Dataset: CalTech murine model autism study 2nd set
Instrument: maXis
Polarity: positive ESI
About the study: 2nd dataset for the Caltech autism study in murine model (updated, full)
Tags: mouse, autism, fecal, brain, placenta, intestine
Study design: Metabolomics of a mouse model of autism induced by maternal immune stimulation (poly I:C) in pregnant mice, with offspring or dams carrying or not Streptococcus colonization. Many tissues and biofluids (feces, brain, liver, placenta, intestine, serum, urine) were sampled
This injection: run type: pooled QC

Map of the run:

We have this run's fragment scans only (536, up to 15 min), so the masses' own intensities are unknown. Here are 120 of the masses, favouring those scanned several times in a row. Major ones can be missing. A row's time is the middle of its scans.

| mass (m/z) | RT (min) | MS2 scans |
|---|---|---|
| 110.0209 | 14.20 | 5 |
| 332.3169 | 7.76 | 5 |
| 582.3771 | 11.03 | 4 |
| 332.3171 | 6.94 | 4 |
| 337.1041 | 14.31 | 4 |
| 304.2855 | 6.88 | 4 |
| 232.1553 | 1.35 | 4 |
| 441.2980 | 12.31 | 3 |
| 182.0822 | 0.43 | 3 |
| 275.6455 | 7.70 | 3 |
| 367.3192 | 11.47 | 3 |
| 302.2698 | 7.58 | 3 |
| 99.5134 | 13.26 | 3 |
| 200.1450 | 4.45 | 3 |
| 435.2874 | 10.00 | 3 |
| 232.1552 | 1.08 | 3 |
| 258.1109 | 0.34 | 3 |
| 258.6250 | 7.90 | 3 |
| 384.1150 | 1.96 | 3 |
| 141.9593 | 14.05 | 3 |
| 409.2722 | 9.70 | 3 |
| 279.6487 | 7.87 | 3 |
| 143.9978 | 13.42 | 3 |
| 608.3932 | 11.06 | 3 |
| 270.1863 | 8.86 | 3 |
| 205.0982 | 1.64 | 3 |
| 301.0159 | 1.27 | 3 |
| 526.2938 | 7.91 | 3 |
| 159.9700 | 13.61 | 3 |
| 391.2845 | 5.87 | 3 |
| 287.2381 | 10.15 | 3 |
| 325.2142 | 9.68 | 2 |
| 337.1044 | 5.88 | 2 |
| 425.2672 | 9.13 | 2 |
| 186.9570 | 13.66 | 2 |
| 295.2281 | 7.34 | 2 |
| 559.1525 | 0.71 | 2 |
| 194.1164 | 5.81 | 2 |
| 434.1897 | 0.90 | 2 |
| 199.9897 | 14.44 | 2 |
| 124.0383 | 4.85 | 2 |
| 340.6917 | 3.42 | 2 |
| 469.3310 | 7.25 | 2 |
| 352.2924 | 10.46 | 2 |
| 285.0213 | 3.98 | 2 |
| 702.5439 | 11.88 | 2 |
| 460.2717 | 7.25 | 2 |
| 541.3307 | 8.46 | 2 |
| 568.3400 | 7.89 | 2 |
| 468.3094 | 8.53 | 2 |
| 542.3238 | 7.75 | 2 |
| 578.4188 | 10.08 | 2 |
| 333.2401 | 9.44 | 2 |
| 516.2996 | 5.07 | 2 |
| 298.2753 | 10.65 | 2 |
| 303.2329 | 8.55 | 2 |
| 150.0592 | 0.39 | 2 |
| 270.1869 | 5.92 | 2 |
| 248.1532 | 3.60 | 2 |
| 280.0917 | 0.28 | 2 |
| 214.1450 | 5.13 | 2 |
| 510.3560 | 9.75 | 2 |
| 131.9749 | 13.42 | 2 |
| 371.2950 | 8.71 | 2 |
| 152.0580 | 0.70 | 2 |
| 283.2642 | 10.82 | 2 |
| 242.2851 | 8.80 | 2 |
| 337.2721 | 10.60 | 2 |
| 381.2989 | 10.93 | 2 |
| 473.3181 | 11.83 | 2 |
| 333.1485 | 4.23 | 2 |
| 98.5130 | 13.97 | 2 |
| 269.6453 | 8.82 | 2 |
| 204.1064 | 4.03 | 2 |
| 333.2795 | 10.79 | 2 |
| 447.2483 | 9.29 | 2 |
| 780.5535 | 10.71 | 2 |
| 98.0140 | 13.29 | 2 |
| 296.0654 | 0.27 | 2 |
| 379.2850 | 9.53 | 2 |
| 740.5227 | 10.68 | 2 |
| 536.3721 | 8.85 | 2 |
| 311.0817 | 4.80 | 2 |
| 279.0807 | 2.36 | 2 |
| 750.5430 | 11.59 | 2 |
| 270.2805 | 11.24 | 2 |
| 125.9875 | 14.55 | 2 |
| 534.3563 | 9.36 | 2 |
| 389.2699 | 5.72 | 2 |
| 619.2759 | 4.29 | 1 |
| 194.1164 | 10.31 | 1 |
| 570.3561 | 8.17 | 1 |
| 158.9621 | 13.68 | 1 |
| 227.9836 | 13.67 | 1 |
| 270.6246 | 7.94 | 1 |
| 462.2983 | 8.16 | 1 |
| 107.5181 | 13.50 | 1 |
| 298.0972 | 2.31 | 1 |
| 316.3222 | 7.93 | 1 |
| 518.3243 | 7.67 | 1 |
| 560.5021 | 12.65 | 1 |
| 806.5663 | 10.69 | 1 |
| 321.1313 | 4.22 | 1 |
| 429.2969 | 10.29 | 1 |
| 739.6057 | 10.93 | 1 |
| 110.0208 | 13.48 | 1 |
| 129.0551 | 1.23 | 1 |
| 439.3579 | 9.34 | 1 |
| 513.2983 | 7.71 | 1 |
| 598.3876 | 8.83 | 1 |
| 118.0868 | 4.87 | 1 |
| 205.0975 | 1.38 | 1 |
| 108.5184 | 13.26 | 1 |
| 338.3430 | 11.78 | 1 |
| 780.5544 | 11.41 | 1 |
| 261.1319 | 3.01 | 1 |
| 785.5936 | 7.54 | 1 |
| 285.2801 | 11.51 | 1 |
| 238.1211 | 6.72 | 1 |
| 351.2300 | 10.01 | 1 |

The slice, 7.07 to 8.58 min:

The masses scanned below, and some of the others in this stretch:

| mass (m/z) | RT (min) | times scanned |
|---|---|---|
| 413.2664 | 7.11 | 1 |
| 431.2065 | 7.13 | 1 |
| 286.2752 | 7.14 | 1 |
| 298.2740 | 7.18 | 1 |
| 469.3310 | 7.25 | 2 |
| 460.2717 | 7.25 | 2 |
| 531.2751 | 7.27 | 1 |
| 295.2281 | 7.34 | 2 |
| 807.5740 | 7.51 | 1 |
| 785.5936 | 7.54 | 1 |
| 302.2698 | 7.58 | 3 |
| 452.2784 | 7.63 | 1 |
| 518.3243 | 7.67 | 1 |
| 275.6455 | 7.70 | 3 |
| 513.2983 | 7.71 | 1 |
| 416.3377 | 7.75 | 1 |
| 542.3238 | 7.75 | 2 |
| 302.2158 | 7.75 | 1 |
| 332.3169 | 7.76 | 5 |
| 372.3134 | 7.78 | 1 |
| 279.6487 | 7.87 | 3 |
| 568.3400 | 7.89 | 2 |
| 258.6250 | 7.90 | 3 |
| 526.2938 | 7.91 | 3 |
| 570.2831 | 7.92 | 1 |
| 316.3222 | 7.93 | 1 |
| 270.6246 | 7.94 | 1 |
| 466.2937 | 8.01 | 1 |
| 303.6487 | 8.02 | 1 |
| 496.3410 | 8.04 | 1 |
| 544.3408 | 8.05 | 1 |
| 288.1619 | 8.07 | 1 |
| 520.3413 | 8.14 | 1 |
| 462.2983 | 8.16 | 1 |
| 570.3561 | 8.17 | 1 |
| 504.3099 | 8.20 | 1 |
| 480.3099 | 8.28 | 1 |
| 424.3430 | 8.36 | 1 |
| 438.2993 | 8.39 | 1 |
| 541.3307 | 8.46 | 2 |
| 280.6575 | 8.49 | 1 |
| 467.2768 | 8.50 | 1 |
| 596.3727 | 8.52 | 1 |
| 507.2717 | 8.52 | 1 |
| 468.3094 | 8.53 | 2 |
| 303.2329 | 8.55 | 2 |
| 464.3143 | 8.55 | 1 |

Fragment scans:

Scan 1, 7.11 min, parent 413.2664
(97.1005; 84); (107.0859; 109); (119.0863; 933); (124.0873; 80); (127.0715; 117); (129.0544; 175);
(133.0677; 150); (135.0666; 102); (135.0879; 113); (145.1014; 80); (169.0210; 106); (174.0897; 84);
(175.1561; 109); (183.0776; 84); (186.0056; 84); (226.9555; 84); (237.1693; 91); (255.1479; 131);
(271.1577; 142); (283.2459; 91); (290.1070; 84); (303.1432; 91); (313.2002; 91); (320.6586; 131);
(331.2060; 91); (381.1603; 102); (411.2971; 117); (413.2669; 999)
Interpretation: Best ion formula, uncertain: C24H38NaO4+. Estimated probability 0.54.

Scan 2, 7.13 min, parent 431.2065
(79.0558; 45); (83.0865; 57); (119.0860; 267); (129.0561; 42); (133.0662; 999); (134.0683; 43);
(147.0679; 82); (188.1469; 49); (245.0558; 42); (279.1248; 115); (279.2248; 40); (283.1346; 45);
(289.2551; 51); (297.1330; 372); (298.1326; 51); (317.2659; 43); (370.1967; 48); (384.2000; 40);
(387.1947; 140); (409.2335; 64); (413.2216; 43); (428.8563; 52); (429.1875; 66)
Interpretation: Best ion formula, uncertain: C24H31O7+. A better scan would help confirm this. Estimated probability 0.81.

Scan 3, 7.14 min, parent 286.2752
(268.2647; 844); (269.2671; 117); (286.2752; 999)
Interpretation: Ion C17H36NO2+, likely [M+H]+ of C17H35NO2; structure open. Estimated probability 0.92.

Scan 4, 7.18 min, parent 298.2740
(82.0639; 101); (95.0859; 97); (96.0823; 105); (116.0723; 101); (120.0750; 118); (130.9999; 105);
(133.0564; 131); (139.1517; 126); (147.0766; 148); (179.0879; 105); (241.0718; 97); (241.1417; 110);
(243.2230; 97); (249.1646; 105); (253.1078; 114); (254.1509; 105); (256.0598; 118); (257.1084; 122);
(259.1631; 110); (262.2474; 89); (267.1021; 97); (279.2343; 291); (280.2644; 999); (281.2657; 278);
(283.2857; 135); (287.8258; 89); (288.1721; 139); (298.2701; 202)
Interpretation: Mass differences fit H2O to 280.2644. The ion is C18H36NO2+. Much of the strong signal is not assigned to this ion.

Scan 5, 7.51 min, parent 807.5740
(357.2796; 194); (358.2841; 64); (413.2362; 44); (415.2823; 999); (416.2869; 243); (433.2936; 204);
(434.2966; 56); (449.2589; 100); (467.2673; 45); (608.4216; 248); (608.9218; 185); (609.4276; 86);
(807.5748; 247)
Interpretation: The ion is C48H80NaO8+. Estimated probability 1.00. Class: Steroids and steroid derivatives.

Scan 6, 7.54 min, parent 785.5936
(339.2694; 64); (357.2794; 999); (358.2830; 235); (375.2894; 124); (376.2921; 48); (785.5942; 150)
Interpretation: The ion is C48H81O8+. Estimated probability 1.00. Class: Steroids and steroid derivatives.

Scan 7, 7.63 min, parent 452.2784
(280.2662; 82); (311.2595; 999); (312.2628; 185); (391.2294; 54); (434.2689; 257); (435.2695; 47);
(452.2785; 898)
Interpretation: lysophosphatidylethanolamine; LPE 16:1; C21H42NO7P; [M+H]+.

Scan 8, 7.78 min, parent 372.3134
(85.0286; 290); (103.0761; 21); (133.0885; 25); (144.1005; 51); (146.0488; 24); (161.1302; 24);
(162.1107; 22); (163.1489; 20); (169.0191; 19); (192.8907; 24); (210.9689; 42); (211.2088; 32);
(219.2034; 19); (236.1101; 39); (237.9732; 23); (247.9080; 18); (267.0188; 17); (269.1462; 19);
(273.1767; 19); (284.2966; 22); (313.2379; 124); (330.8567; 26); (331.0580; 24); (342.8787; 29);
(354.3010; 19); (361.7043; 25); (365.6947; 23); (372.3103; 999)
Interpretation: Best ion formula, uncertain: C21H42NO4+. Estimated probability 0.78. Class: Fatty Acyls.

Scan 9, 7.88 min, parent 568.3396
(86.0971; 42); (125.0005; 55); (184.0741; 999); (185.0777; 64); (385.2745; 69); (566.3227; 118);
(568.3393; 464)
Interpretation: The ion is C30H51NO7P+. Estimated probability 0.99. Class: Glycerophospholipids.

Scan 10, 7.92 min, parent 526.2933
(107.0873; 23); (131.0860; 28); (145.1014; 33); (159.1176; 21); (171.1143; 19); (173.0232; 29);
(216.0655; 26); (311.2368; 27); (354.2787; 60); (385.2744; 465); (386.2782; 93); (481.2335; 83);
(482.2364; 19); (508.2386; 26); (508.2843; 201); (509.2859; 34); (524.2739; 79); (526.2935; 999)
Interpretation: Fragments are those of a lysophosphatidylethanolamine. Mass fits LPE 22:6, C27H44NO7P, as [M+H]+.

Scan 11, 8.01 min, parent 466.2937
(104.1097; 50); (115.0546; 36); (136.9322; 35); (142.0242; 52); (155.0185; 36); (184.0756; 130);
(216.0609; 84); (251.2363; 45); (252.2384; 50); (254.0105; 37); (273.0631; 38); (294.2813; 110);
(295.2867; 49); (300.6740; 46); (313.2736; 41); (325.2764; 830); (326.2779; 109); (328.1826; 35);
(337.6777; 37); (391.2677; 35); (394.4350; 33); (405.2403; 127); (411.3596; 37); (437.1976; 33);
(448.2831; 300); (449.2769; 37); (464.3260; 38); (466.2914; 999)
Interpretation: Level 4: C22H45NO7P+.

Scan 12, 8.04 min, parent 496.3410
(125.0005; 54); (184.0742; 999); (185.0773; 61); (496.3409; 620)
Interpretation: The ion is C24H51NO7P+. Estimated probability 0.99. Class: Glycerophospholipids.

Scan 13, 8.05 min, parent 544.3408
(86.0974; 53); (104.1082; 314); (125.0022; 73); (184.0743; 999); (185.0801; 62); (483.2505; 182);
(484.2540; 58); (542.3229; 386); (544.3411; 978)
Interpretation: Level 3: LPC 20:4 | C28H50NO7P | [M+H]+. The chain is known only by its carbons and double bonds.

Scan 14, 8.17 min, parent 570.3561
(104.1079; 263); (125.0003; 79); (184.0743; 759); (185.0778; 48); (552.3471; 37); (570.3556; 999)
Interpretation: Lipid: LPC 22:5 (C30H52NO7P, [M+H]+). The chain is known only by its carbons and double bonds.

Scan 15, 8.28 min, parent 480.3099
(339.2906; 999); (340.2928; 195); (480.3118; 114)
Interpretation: Lipid: LPE 18:1 (C23H46NO7P, [M+H]+). The chain is known only by its carbons and double bonds.

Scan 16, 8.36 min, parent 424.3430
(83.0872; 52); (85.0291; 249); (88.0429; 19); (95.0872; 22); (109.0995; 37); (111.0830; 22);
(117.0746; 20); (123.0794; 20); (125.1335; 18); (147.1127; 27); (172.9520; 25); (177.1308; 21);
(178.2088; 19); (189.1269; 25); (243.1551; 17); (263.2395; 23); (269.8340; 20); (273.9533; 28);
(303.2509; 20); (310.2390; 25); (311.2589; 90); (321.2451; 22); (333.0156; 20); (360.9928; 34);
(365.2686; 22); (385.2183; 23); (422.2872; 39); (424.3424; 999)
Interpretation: The ion is C25H46NO4+. Estimated probability 0.94. Class: Fatty Acyls.

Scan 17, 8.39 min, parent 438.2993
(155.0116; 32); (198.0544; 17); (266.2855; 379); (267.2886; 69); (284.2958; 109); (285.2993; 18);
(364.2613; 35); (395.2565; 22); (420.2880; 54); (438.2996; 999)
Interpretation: C21H44NO6P, [M+H]+: LPE O-16:1 or an isomer (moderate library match). Belongs to ether lysophosphatidylethanolamine.

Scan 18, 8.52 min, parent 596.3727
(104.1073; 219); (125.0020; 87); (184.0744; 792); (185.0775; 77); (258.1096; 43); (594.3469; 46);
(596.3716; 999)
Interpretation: [M+H]+ of LPC 24:6, C32H54NO7P (rule-based lipid annotation). Double-bond position and branching are not determined.

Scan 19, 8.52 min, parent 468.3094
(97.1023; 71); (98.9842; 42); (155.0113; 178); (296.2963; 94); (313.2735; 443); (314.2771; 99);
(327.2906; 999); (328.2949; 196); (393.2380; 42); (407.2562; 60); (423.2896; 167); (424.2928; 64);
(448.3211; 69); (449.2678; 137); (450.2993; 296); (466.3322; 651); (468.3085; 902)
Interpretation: Level 3: LPE 17:0 | C22H46NO7P | [M+H]+.

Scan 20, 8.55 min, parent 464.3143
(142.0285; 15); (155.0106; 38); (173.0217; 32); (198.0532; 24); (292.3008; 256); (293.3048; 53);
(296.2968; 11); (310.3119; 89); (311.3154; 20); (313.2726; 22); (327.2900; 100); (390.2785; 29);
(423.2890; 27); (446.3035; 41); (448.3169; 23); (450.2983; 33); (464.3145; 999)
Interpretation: [M+H]+ of C23H46NO6P. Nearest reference: LPE O-18:2; the fit is partial. The chain is known only by its carbons and double bonds. Compound class: ether lysophosphatidylethanolamine.

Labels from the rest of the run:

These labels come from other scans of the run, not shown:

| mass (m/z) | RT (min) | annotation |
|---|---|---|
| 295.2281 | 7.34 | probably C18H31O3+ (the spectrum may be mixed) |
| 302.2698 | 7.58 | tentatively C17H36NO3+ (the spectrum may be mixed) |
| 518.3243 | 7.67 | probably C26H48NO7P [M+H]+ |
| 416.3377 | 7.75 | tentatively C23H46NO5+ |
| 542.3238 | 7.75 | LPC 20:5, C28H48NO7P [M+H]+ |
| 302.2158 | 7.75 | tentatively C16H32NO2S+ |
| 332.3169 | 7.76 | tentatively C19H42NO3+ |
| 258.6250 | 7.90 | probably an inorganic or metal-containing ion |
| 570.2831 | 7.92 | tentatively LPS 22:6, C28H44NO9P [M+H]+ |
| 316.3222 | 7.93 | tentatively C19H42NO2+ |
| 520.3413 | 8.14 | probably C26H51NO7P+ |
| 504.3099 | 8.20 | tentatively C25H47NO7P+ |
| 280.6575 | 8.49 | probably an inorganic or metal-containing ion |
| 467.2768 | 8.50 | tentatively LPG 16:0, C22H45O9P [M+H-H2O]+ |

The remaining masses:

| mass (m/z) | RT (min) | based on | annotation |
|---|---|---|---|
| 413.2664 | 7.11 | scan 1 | tentatively C24H38NaO4+ |
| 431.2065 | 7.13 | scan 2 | tentatively C24H31O7+ |
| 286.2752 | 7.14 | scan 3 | probably C17H35NO2 [M+H]+ |
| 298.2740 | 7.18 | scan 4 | probably C18H36NO2+ (the spectrum may be mixed) |
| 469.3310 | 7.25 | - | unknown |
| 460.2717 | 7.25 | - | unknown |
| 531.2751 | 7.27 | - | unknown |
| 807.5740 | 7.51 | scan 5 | C48H80NaO8+ |
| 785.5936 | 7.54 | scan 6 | C48H81O8+ |
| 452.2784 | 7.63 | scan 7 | LPE 16:1, C21H42NO7P [M+H]+ |
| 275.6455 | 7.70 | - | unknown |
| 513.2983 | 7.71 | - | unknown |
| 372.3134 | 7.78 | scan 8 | tentatively C21H42NO4+ |
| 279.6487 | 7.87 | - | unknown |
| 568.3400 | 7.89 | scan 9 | C30H51NO7P+ |
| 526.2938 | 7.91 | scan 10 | LPE 22:6, C27H44NO7P [M+H]+ |
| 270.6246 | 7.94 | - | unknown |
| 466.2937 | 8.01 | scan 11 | C22H45NO7P+ |
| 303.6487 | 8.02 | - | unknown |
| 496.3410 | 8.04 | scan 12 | C24H51NO7P+ |
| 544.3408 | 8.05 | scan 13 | LPC 20:4, C28H50NO7P [M+H]+ |
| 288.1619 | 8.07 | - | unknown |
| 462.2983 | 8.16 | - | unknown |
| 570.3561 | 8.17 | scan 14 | LPC 22:5, C30H52NO7P [M+H]+ |
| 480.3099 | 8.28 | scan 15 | LPE 18:1, C23H46NO7P [M+H]+ |
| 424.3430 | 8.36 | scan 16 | C25H46NO4+ |
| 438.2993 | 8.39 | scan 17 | tentatively LPE O-16:1 or an isomer, C21H44NO6P [M+H]+ |
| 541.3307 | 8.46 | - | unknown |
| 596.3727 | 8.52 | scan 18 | LPC 24:6, C32H54NO7P [M+H]+ |
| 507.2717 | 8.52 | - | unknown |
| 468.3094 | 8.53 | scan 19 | LPE 17:0, C22H46NO7P [M+H]+ |
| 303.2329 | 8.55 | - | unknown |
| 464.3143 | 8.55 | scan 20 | tentatively LPE O-18:2 or an isomer, C23H46NO6P [M+H]+ |